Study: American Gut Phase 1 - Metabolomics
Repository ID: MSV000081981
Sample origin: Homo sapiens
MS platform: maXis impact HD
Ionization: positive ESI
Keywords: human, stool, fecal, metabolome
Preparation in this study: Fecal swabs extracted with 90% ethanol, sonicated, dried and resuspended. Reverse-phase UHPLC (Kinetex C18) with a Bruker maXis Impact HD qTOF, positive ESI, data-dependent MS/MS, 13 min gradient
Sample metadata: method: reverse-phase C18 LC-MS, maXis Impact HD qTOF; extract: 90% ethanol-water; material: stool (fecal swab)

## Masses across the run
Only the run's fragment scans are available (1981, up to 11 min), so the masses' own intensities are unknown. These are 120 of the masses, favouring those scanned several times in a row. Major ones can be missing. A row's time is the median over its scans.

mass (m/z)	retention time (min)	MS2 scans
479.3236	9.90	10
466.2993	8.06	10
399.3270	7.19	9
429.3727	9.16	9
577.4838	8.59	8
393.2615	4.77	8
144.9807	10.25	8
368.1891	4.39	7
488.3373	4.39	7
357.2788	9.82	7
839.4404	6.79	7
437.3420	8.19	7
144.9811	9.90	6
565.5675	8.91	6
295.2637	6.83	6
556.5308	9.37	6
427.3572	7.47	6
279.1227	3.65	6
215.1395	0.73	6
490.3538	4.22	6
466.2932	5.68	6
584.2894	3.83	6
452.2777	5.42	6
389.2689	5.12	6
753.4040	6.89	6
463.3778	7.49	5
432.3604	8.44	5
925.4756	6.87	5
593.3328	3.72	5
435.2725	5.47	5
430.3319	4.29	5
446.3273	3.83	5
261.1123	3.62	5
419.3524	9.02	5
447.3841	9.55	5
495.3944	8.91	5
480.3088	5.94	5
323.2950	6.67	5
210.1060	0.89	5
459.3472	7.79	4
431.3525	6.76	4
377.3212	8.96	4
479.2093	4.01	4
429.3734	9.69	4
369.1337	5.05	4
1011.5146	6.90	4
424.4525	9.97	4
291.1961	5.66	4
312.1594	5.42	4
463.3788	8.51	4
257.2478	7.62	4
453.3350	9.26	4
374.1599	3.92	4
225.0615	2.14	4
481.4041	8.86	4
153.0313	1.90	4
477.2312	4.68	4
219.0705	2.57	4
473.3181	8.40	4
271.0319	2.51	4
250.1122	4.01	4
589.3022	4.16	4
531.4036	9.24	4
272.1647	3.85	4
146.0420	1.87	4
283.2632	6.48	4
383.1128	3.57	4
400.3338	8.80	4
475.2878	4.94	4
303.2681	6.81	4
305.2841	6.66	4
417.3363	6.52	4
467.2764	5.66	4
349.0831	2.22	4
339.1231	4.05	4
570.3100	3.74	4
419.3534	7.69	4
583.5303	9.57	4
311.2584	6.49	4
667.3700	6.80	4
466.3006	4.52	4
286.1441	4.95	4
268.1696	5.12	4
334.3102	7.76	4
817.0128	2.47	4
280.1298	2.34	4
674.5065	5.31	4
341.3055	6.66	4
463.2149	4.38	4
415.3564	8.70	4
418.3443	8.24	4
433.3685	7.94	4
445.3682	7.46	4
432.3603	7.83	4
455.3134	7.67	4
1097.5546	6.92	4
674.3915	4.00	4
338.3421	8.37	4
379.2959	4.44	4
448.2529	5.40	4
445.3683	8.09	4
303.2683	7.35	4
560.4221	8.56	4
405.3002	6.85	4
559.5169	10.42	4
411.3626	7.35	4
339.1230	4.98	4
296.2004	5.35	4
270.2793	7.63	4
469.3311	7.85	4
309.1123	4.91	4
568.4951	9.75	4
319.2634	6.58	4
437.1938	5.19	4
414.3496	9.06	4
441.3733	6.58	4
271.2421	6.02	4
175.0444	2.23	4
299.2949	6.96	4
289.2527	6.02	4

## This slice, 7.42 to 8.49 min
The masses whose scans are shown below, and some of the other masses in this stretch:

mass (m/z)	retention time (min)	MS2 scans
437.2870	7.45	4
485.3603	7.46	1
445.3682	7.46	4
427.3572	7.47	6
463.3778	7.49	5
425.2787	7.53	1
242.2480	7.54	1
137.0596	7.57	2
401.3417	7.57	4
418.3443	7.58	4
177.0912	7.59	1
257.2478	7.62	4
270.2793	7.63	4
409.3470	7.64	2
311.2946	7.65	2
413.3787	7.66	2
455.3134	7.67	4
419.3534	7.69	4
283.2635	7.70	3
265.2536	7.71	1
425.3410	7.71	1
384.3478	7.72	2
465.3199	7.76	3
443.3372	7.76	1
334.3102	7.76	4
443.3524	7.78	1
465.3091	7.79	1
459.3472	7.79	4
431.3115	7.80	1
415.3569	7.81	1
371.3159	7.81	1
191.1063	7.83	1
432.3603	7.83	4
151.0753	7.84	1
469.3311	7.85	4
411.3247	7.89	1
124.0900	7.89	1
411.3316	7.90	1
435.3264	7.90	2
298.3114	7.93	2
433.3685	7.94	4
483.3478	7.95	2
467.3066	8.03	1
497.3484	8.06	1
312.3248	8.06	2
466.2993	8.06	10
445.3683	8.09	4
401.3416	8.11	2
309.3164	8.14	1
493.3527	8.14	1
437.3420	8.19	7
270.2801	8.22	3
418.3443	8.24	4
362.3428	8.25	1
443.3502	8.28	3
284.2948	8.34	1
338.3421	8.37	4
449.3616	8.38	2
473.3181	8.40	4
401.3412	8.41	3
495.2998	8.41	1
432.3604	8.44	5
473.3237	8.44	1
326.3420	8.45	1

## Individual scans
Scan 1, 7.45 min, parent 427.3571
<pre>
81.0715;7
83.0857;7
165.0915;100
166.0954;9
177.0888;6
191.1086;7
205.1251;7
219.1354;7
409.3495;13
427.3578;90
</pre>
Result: C29H47O2+; most likely C29H46O2 as [M+H]+. No structure assigned.
Chance of each structure for C29H46O2 [M+H]+:
- CC(C)=CCCC(C)=CCCC(C)CCCC1(C)CCc2c(C)c(O)c(C)c(C)c2O1, p=0.37
- Cc1c(C)c2c(c(C)c1O)CCC(C)(CCCC(C)CC=CC(C)C=CCC(C)C)O2, p=0.11
- C=CC(C(C)CCC=C(C)CCCC(C)C)C1(C)CCc2c(C)c(O)c(C)c(C)c2O1, p=0.08
- none of these, p=0.44
Assigned peaks:
- m/z 83.0857 C6H11+
- m/z 165.0915 C10H13O2+
- m/z 427.3578 C29H47O2+ precursor

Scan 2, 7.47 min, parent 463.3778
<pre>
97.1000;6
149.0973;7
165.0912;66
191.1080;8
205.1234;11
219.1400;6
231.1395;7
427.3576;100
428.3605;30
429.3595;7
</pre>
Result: Tentatively Cc1c(C)c2c(c(C)c1O)CCC(C)(CCCC(C)CCCC(C)(O)CCCC(C)(C)O)O2 or a related isomer (C29H50O4, [M+H]+).
Chance of each structure for C29H50O4 [M+H]+:
- Cc1c(C)c2c(c(C)c1O)CCC(C)(CCCC(C)CCCC(C)(O)CCCC(C)(C)O)O2, p=0.37
- CC1=C(C)C(=O)C(CCC(C)(O)CCCC(C)CCCC(C)CCCC(C)(C)O)=C(C)C1=O, p=0.10
- Cc1c(C)c2c(c(C)c1O)CCC(C)(CCCC(C)CC(O)CC(C)CCCC(C)(C)O)O2, p=0.09
- Cc1c(C)c2c(c(C)c1O)CC(O)C(C)(CCCC(C)CCCC(C)CCCC(C)CO)O2 (in silico), p=0.04
- none of these, p=0.40
Assigned peaks:
- m/z 165.0912 C10H13O2+
- m/z 191.1080 C12H15O2+
- m/z 205.1234 C13H17O2+
- m/z 231.1395 C15H19O2+
- m/z 427.3576 C29H47O2+ (2 H2O lost)

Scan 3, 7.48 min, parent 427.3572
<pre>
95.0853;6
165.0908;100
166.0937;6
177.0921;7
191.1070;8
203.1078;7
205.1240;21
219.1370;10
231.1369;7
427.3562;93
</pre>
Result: Elutes with scan 2, and the two masses fit one molecule, C29H50O4, as [M+H]+ there and [M+H-2H2O]+ here. So this ion is probably C29H47O2+.
Assigned peaks:
- m/z 95.0853 C7H11+
- m/z 165.0908 C10H13O2+
- m/z 177.0921 C11H13O2+
- m/z 191.1070 C12H15O2+
- m/z 203.1078 C13H15O2+
- m/z 219.1370 C14H19O2+
- m/z 231.1369 C15H19O2+
- m/z 427.3562 C29H47O2+ precursor

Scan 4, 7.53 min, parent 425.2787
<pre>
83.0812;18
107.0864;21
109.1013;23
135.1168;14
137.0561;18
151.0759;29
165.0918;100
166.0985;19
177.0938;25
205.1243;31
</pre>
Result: Low-mass fragments fit 135.1168 C10H15+, 109.1013 C8H13+, 107.0864 C8H11+.

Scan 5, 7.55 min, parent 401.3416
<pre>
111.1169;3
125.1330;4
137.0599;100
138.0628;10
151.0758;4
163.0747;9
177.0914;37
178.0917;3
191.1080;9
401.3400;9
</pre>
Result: Ion formula C27H45O2+; adduct and structure open.
Assigned peaks:
- m/z 125.1330 C9H17+
- m/z 137.0599 C8H9O2+
- m/z 151.0758 C9H11O2+
- m/z 163.0747 C10H11O2+
- m/z 177.0914 C11H13O2+
- m/z 191.1080 C12H15O2+
- m/z 401.3400 C27H45O2+ precursor

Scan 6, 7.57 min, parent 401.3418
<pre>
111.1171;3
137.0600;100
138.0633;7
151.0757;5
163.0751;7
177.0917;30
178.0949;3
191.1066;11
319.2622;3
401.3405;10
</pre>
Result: Ion formula C27H45O2+; adduct and structure open. Likely class: Prenol lipids.
Assigned peaks:
- m/z 137.0600 C8H9O2+
- m/z 151.0757 C9H11O2+
- m/z 163.0751 C10H11O2+
- m/z 177.0917 C11H13O2+
- m/z 191.1066 C12H15O2+
- m/z 401.3405 C27H45O2+ precursor

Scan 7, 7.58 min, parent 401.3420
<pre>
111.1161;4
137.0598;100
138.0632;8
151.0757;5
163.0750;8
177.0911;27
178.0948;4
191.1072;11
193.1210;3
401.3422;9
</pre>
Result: Ion formula C27H45O2+; adduct and structure open. Likely class: Prenol lipids.
Assigned peaks:
- m/z 137.0598 C8H9O2+
- m/z 151.0757 C9H11O2+
- m/z 163.0750 C10H11O2+
- m/z 177.0911 C11H13O2+
- m/z 191.1072 C12H15O2+
- m/z 401.3422 C27H45O2+ precursor

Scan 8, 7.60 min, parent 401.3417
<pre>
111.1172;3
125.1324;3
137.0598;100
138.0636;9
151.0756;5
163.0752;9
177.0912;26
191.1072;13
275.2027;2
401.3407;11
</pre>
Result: Ion formula C27H45O2+; adduct and structure open. Likely class: Prenol lipids.
Assigned peaks:
- m/z 137.0598 C8H9O2+
- m/z 151.0756 C9H11O2+
- m/z 163.0752 C10H11O2+
- m/z 177.0912 C11H13O2+
- m/z 191.1072 C12H15O2+
- m/z 401.3407 C27H45O2+ precursor

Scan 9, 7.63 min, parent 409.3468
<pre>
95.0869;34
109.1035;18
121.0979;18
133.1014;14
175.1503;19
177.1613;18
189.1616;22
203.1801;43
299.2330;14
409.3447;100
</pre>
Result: Ion formula C29H45O+; adduct and structure open.

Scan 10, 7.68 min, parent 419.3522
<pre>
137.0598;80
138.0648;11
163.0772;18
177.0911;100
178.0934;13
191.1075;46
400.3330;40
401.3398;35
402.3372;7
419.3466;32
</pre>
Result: Ion formula C27H47O3+; adduct and structure open.
Assigned peaks:
- m/z 137.0598 C8H9O2+
- m/z 177.0911 C11H13O2+
- m/z 191.1075 C12H15O2+
- m/z 400.3330 C27H44O2+•
- m/z 401.3398 C27H45O2+ (H2O lost)

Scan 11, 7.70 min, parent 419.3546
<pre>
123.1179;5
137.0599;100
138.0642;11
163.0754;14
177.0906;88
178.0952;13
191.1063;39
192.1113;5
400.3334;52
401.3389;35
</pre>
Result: C27H47O3+; most likely C27H46O3 as [M+H]+. No structure assigned.
Chance of each structure for C27H46O3 [M+H]+:
- Cc1cc(O)cc2c1OC(C)(CCCC(C)CCCC(C)CCCC(C)CO)CC2, p=0.49
- none of these, p=0.51
Assigned peaks:
- m/z 123.1179 C9H15+
- m/z 137.0599 C8H9O2+
- m/z 163.0754 C10H11O2+
- m/z 177.0906 C11H13O2+
- m/z 191.1063 C12H15O2+
- m/z 400.3334 C27H44O2+•

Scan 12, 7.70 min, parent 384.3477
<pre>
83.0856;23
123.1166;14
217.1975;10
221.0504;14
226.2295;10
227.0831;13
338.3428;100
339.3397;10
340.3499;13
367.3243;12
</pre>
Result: Ion formula C23H46NO3+; adduct and structure open.
Assigned peaks:
- m/z 83.0856 C6H11+
- m/z 123.1166 C9H15+
- m/z 338.3428 C22H44NO+ (CH2O2 lost)

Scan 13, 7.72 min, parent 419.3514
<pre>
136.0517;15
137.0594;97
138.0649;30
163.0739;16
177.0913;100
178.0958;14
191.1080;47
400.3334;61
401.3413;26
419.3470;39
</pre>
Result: Ion formula C27H47O3+; adduct and structure open.
Assigned peaks:
- m/z 136.0517 C8H8O2+•
- m/z 137.0594 C8H9O2+
- m/z 177.0913 C11H13O2+
- m/z 191.1080 C12H15O2+
- m/z 400.3334 C27H44O2+•
- m/z 401.3413 C27H45O2+ (H2O lost)

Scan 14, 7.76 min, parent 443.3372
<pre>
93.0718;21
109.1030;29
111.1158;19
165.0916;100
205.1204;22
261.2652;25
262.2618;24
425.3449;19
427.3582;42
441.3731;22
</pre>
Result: Not annotated.

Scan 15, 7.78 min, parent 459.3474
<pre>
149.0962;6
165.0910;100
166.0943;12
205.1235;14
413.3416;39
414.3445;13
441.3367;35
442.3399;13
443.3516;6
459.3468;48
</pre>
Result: Ion formula C29H47O4+; adduct and structure open. Likely class: Prenol lipids.
Assigned peaks:
- m/z 149.0962 C10H13O+
- m/z 165.0910 C10H13O2+
- m/z 205.1235 C13H17O2+
- m/z 413.3416 C28H45O2+ (CH2O2 lost)
- m/z 441.3367 C29H45O3+ (H2O lost)
- m/z 459.3468 C29H47O4+ precursor

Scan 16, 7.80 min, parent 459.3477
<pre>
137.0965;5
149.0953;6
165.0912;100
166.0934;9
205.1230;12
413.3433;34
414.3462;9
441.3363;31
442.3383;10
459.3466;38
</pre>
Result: Ion formula C29H47O4+; adduct and structure open. Likely class: Prenol lipids.
Assigned peaks:
- m/z 137.0965 C9H13O+
- m/z 149.0953 C10H13O+
- m/z 165.0912 C10H13O2+
- m/z 205.1230 C13H17O2+
- m/z 413.3433 C28H45O2+ (CH2O2 lost)
- m/z 441.3363 C29H45O3+ (H2O lost)
- m/z 459.3466 C29H47O4+ precursor

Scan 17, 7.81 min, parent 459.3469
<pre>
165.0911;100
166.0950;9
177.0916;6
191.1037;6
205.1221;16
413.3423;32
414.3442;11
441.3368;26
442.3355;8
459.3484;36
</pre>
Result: Ion formula C29H47O4+; adduct and structure open.
Assigned peaks:
- m/z 165.0911 C10H13O2+
- m/z 177.0916 C11H13O2+
- m/z 205.1221 C13H17O2+
- m/z 413.3423 C28H45O2+ (CH2O2 lost)
- m/z 441.3368 C29H45O3+ (H2O lost)
- m/z 459.3484 C29H47O4+ precursor

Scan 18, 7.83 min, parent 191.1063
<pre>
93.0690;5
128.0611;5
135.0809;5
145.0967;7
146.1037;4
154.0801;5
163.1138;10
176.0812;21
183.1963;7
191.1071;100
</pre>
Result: Ion formula C12H15O2+; adduct and structure open. Possibly formed in the source.

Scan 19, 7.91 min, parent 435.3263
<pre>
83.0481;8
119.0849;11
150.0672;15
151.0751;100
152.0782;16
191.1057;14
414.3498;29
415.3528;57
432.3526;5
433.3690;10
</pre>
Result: Best ion formula, uncertain: C30H43O2+.
Assigned peaks:
- m/z 119.0849 C9H11+
- m/z 150.0672 C9H10O2+•
- m/z 151.0751 C9H11O2+
- m/z 191.1057 C12H15O2+

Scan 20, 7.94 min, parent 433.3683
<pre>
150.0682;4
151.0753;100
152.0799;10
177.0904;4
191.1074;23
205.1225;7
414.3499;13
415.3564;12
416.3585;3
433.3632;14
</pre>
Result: C28H49O3+; most likely C28H48O3 as [M+H]+. No structure assigned.
Assigned peaks:
- m/z 151.0753 C9H11O2+
- m/z 177.0904 C11H13O2+
- m/z 191.1074 C12H15O2+
- m/z 205.1225 C13H17O2+
- m/z 414.3499 C28H46O2+•
- m/z 415.3564 C28H47O2+ (H2O lost)
- m/z 433.3632 C28H49O3+ precursor

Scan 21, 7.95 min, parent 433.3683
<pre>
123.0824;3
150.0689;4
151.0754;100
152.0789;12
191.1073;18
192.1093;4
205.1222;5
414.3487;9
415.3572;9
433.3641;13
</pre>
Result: C28H49O3+; most likely C28H48O3 as [M+H]+. No structure assigned. Likely class: Prenol lipids.
Assigned peaks:
- m/z 151.0754 C9H11O2+
- m/z 191.1073 C12H15O2+
- m/z 205.1222 C13H17O2+
- m/z 415.3572 C28H47O2+ (H2O lost)
- m/z 433.3641 C28H49O3+ precursor

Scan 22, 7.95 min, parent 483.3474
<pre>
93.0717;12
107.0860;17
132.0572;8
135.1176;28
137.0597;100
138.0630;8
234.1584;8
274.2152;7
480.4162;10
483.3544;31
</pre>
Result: Ion formula C31H47O4+; adduct and structure open.
Assigned peaks:
- m/z 107.0860 C8H11+
- m/z 135.1176 C10H15+
- m/z 137.0597 C8H9O2+

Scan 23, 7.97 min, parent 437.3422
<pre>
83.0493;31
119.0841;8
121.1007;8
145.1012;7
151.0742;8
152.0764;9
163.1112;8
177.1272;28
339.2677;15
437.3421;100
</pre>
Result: C30H45O2+; most likely C30H44O2 as [M+H]+. No structure assigned.
Chance of each structure for C30H44O2 [M+H]+:
- CC(C)=CC(=O)CC(C)C1CCC2(C)C3CCC4C(C)(C)C(=O)C=CC45CC35CCC12C, p=0.29
- none of these, p=0.71
Assigned peaks:
- m/z 83.0493 C5H7O+
- m/z 121.1007 C9H13+
- m/z 145.1012 C11H13+
- m/z 163.1112 C11H15O+
- m/z 177.1272 C12H17O+
- m/z 339.2677 C24H35O+ (C6H10O lost)
- m/z 437.3421 C30H45O2+ precursor

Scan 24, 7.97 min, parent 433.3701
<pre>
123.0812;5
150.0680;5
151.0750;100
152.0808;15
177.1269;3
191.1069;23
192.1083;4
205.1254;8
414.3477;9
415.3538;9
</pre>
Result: C28H49O3+; most likely C28H48O3 as [M+H]+. No structure assigned.
Assigned peaks:
- m/z 123.0812 C8H11O+
- m/z 151.0750 C9H11O2+
- m/z 191.1069 C12H15O2+

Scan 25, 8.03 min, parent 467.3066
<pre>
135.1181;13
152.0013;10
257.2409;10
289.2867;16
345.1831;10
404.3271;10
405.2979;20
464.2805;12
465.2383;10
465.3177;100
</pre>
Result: Unknown.

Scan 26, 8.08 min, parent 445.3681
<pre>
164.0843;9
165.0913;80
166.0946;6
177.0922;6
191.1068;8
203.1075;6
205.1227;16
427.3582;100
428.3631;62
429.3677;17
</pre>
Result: Ion formula C29H49O3+; adduct and structure open.
Assigned peaks:
- m/z 165.0913 C10H13O2+
- m/z 177.0922 C11H13O2+
- m/z 191.1068 C12H15O2+
- m/z 203.1075 C13H15O2+
- m/z 205.1227 C13H17O2+
- m/z 427.3582 C29H47O2+ (H2O lost)
- m/z 428.3631 C29H48O2+•

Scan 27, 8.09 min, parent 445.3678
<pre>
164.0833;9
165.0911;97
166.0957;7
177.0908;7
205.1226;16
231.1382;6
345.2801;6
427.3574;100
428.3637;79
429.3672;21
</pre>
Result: Ion formula C29H49O3+; adduct and structure open. Likely class: Prenol lipids.
Assigned peaks:
- m/z 165.0911 C10H13O2+
- m/z 177.0908 C11H13O2+
- m/z 205.1226 C13H17O2+
- m/z 231.1382 C15H19O2+
- m/z 345.2801 C23H37O2+
- m/z 427.3574 C29H47O2+ (H2O lost)
- m/z 428.3637 C29H48O2+•

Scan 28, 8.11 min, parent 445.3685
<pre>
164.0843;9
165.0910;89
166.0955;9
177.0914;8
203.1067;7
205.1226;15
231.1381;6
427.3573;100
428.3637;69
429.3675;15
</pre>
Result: Ion formula C29H49O3+; adduct and structure open.
Assigned peaks:
- m/z 165.0910 C10H13O2+
- m/z 177.0914 C11H13O2+
- m/z 203.1067 C13H15O2+
- m/z 205.1226 C13H17O2+
- m/z 231.1381 C15H19O2+
- m/z 427.3573 C29H47O2+ (H2O lost)
- m/z 428.3637 C29H48O2+•

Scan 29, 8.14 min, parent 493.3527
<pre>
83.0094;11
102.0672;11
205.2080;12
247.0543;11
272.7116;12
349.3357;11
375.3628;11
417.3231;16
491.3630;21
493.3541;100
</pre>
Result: Best ion formula, uncertain: C27H50NaO6+. A better scan would help confirm this.

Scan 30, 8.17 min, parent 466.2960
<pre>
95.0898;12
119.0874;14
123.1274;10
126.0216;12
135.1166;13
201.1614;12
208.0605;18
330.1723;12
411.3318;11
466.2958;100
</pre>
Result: Best ion formula, uncertain: C26H44NO4S+. A better scan would help confirm this.

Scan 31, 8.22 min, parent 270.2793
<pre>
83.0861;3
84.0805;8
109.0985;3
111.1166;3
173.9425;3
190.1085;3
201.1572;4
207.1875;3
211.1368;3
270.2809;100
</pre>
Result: Best ion formula, uncertain: C17H36NO+.

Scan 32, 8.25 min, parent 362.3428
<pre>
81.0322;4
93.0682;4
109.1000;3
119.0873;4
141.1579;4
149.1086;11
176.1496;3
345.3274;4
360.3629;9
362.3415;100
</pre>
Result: Ion formula C24H44NO+; adduct and structure open. A better scan would help confirm this.

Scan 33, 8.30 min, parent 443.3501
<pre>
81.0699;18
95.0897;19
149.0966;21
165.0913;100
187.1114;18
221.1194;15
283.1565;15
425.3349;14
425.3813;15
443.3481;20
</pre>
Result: Best ion formula, uncertain: C29H47O3+.
Assigned peaks:
- m/z 81.0699 C6H9+
- m/z 149.0966 C10H13O+
- m/z 165.0913 C10H13O2+
- m/z 187.1114 C13H15O+
- m/z 443.3481 C29H47O3+ precursor

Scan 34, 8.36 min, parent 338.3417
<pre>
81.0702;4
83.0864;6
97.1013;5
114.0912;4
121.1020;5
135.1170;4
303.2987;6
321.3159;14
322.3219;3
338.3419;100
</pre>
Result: C22H44NO+; most likely C22H43NO as [M+H]+. No structure assigned. Likely class: Fatty Acyls.
Assigned peaks:
- m/z 81.0702 C6H9+
- m/z 83.0864 C6H11+
- m/z 97.1013 C7H13+
- m/z 114.0912 C6H12NO+
- m/z 121.1020 C9H13+
- m/z 135.1170 C10H15+
- m/z 321.3159 C22H41O+ (NH3 lost)
- m/z 338.3419 C22H44NO+ precursor

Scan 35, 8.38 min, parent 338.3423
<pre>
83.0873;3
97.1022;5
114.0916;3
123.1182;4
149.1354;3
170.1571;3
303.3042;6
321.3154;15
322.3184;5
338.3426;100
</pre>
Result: C22H44NO+; most likely C22H43NO as [M+H]+. No structure assigned.
Assigned peaks:
- m/z 97.1022 C7H13+
- m/z 114.0916 C6H12NO+
- m/z 303.3042 C22H39+ (H2O + NH3 lost)
- m/z 321.3154 C22H41O+ (NH3 lost)
- m/z 338.3426 C22H44NO+ precursor

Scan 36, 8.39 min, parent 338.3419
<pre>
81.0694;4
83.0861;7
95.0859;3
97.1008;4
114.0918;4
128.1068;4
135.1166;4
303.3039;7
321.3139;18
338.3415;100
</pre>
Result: C22H44NO+; most likely C22H43NO as [M+H]+. No structure assigned.
Assigned peaks:
- m/z 81.0694 C6H9+
- m/z 83.0861 C6H11+
- m/z 95.0859 C7H11+
- m/z 97.1008 C7H13+
- m/z 114.0918 C6H12NO+
- m/z 128.1068 C7H14NO+
- m/z 135.1166 C10H15+
- m/z 303.3039 C22H39+ (H2O + NH3 lost)
- m/z 321.3139 C22H41O+ (NH3 lost)
- m/z 338.3415 C22H44NO+ precursor

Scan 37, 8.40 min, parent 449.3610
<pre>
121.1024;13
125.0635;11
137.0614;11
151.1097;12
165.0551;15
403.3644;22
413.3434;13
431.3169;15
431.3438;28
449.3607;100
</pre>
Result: Best ion formula, uncertain: C28H49O4+. A better scan would help confirm this.

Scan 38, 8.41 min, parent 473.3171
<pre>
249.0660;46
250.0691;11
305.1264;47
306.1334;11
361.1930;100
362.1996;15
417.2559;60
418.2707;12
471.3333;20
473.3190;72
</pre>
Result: C29H46O3P+; most likely C29H45O3P as [M+H]+. No structure assigned.
Chance of each structure for C29H45O3P [M+H]+:
- CC(C)(C)c1ccc(OP(C)(=O)Oc2ccc(C(C)(C)C)cc2C(C)(C)C)c(C(C)(C)C)c1, p=0.25
- bis(2,4-ditert-butylphenyl) methyl phosphite, COP(Oc1ccc(C(C)(C)C)cc1C(C)(C)C)Oc1ccc(C(C)(C)C)cc1C(C)(C)C, p=0.14
- Cc1cc(C(C)(C)C)c(OP(O)Oc2ccc(C(C)(C)C)cc2C(C)(C)C)c(C(C)(C)C)c1, p=0.11
- none of these, p=0.50
Assigned peaks:
- m/z 361.1930 C21H30O3P+
- m/z 362.1996 C21H31O3P+•
- m/z 417.2559 C25H38O3P+ (C4H8 lost)
- m/z 473.3190 C29H46O3P+ precursor

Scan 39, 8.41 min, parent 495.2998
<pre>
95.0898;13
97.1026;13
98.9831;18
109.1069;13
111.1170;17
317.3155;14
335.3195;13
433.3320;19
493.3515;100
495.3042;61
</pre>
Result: Comes out with scan 38, and together they fit one molecule, C29H45O3P, as [M+H]+ there and [M+Na]+ here. Going by this scan only: Low-mass fragments fit 111.1170 C8H15+.

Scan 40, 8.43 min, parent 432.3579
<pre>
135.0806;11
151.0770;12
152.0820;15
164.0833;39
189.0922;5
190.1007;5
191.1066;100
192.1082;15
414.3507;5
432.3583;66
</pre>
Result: Formula candidates: C26H46N3O2+ 0.78. Top candidate: [M+H]+ of C26H45N3O2. If C26H46N3O2+: fragment formulas: 414.3507 C26H44N3O+, 191.1066 C12H15O2+, 189.0922 C12H13O2+, 152.0820 C7H10N3O+, 135.0806 C9H11O+.

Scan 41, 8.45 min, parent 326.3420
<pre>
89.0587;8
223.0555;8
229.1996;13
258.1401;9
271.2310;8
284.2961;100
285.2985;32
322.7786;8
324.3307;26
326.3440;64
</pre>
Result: Best ion formula, uncertain: C21H44NO+.
Chance of each structure for C21H43NO [M+H]+:
- N-propan-2-yloctadecanamide, CCCCCCCCCCCCCCCCCC(=O)NC(C)C, p=0.10
- none of these, p=0.90
Assigned peaks:
- m/z 284.2961 C18H38NO+ (C3H6 lost)
- m/z 326.3440 C21H44NO+ precursor

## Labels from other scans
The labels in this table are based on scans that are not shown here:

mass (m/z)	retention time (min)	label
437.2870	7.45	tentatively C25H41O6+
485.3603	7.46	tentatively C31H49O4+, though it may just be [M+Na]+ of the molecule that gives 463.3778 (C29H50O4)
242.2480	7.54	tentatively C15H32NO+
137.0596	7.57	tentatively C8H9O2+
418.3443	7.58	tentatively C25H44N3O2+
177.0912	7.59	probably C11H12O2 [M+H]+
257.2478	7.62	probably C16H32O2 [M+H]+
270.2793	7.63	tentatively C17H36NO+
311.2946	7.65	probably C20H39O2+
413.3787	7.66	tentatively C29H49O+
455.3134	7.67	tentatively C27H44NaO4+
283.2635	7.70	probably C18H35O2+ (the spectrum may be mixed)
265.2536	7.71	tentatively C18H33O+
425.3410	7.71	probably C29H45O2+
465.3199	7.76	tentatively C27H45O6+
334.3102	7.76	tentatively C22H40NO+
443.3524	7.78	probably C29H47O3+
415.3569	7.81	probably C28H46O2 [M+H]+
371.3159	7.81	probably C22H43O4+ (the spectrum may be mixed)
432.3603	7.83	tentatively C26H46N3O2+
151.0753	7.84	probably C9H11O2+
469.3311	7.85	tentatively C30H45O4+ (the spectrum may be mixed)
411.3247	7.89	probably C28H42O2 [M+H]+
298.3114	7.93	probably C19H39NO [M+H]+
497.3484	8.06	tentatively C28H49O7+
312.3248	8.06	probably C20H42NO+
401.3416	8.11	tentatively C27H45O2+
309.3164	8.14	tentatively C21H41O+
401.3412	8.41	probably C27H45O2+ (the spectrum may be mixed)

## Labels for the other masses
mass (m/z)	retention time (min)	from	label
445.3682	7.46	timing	probably [M+H-H2O]+ of the molecule that gives 463.3778 (C29H50O4)
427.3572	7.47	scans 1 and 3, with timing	probably [M+H-2H2O]+ of the molecule that gives 463.3778 (C29H50O4)
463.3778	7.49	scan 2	tentatively Cc1c(C)c2c(c(C)c1O)CCC(C)(CCCC(C)CCCC(C)(O)CCCC(C)(C)O)O2 or an isomer, C29H50O4 [M+H]+
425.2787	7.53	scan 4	unknown
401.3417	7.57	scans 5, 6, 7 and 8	C27H45O2+
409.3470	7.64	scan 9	probably C29H45O+
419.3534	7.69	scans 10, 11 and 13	probably C27H46O3 [M+H]+
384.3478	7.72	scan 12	C23H46NO3+
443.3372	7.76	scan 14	unknown
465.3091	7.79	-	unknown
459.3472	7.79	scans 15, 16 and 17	C29H47O4+
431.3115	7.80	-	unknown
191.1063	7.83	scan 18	probably C12H15O2+
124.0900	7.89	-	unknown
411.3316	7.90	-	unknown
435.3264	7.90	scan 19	tentatively C30H43O2+
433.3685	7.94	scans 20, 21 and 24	probably C28H48O3 [M+H]+
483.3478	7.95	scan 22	C31H47O4+
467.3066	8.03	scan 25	unknown
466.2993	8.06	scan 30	tentatively C26H44NO4S+
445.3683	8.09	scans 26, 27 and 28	C29H49O3+
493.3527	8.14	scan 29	tentatively C27H50NaO6+
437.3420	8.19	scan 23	probably C30H44O2 [M+H]+
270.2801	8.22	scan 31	tentatively C17H36NO+
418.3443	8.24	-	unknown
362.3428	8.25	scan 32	probably C24H44NO+
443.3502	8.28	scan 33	tentatively C29H47O3+
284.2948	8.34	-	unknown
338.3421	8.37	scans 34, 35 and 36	probably C22H43NO [M+H]+
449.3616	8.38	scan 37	tentatively C28H49O4+
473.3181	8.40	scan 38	probably C29H45O3P [M+H]+
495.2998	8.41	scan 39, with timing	probably [M+Na]+ of the molecule that gives 473.3181 (C29H45O3P)
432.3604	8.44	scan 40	unknown
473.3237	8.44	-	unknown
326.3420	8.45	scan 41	tentatively C21H44NO+

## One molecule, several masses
- At 7.49 min, 3 masses probably come from one molecule, tentatively Cc1c(C)c2c(c(C)c1O)CCC(C)(CCCC(C)CCCC(C)(O)CCCC(C)(C)O)O2 or an isomer (C29H50O4): 463.3778 [M+H]+, 445.3682 [M+H-H2O]+ and 427.3572 [M+H-2H2O]+.
- At 8.40 min, 2 masses probably come from one molecule, C29H45O3P: 473.3181 [M+H]+ and 495.2998 [M+Na]+.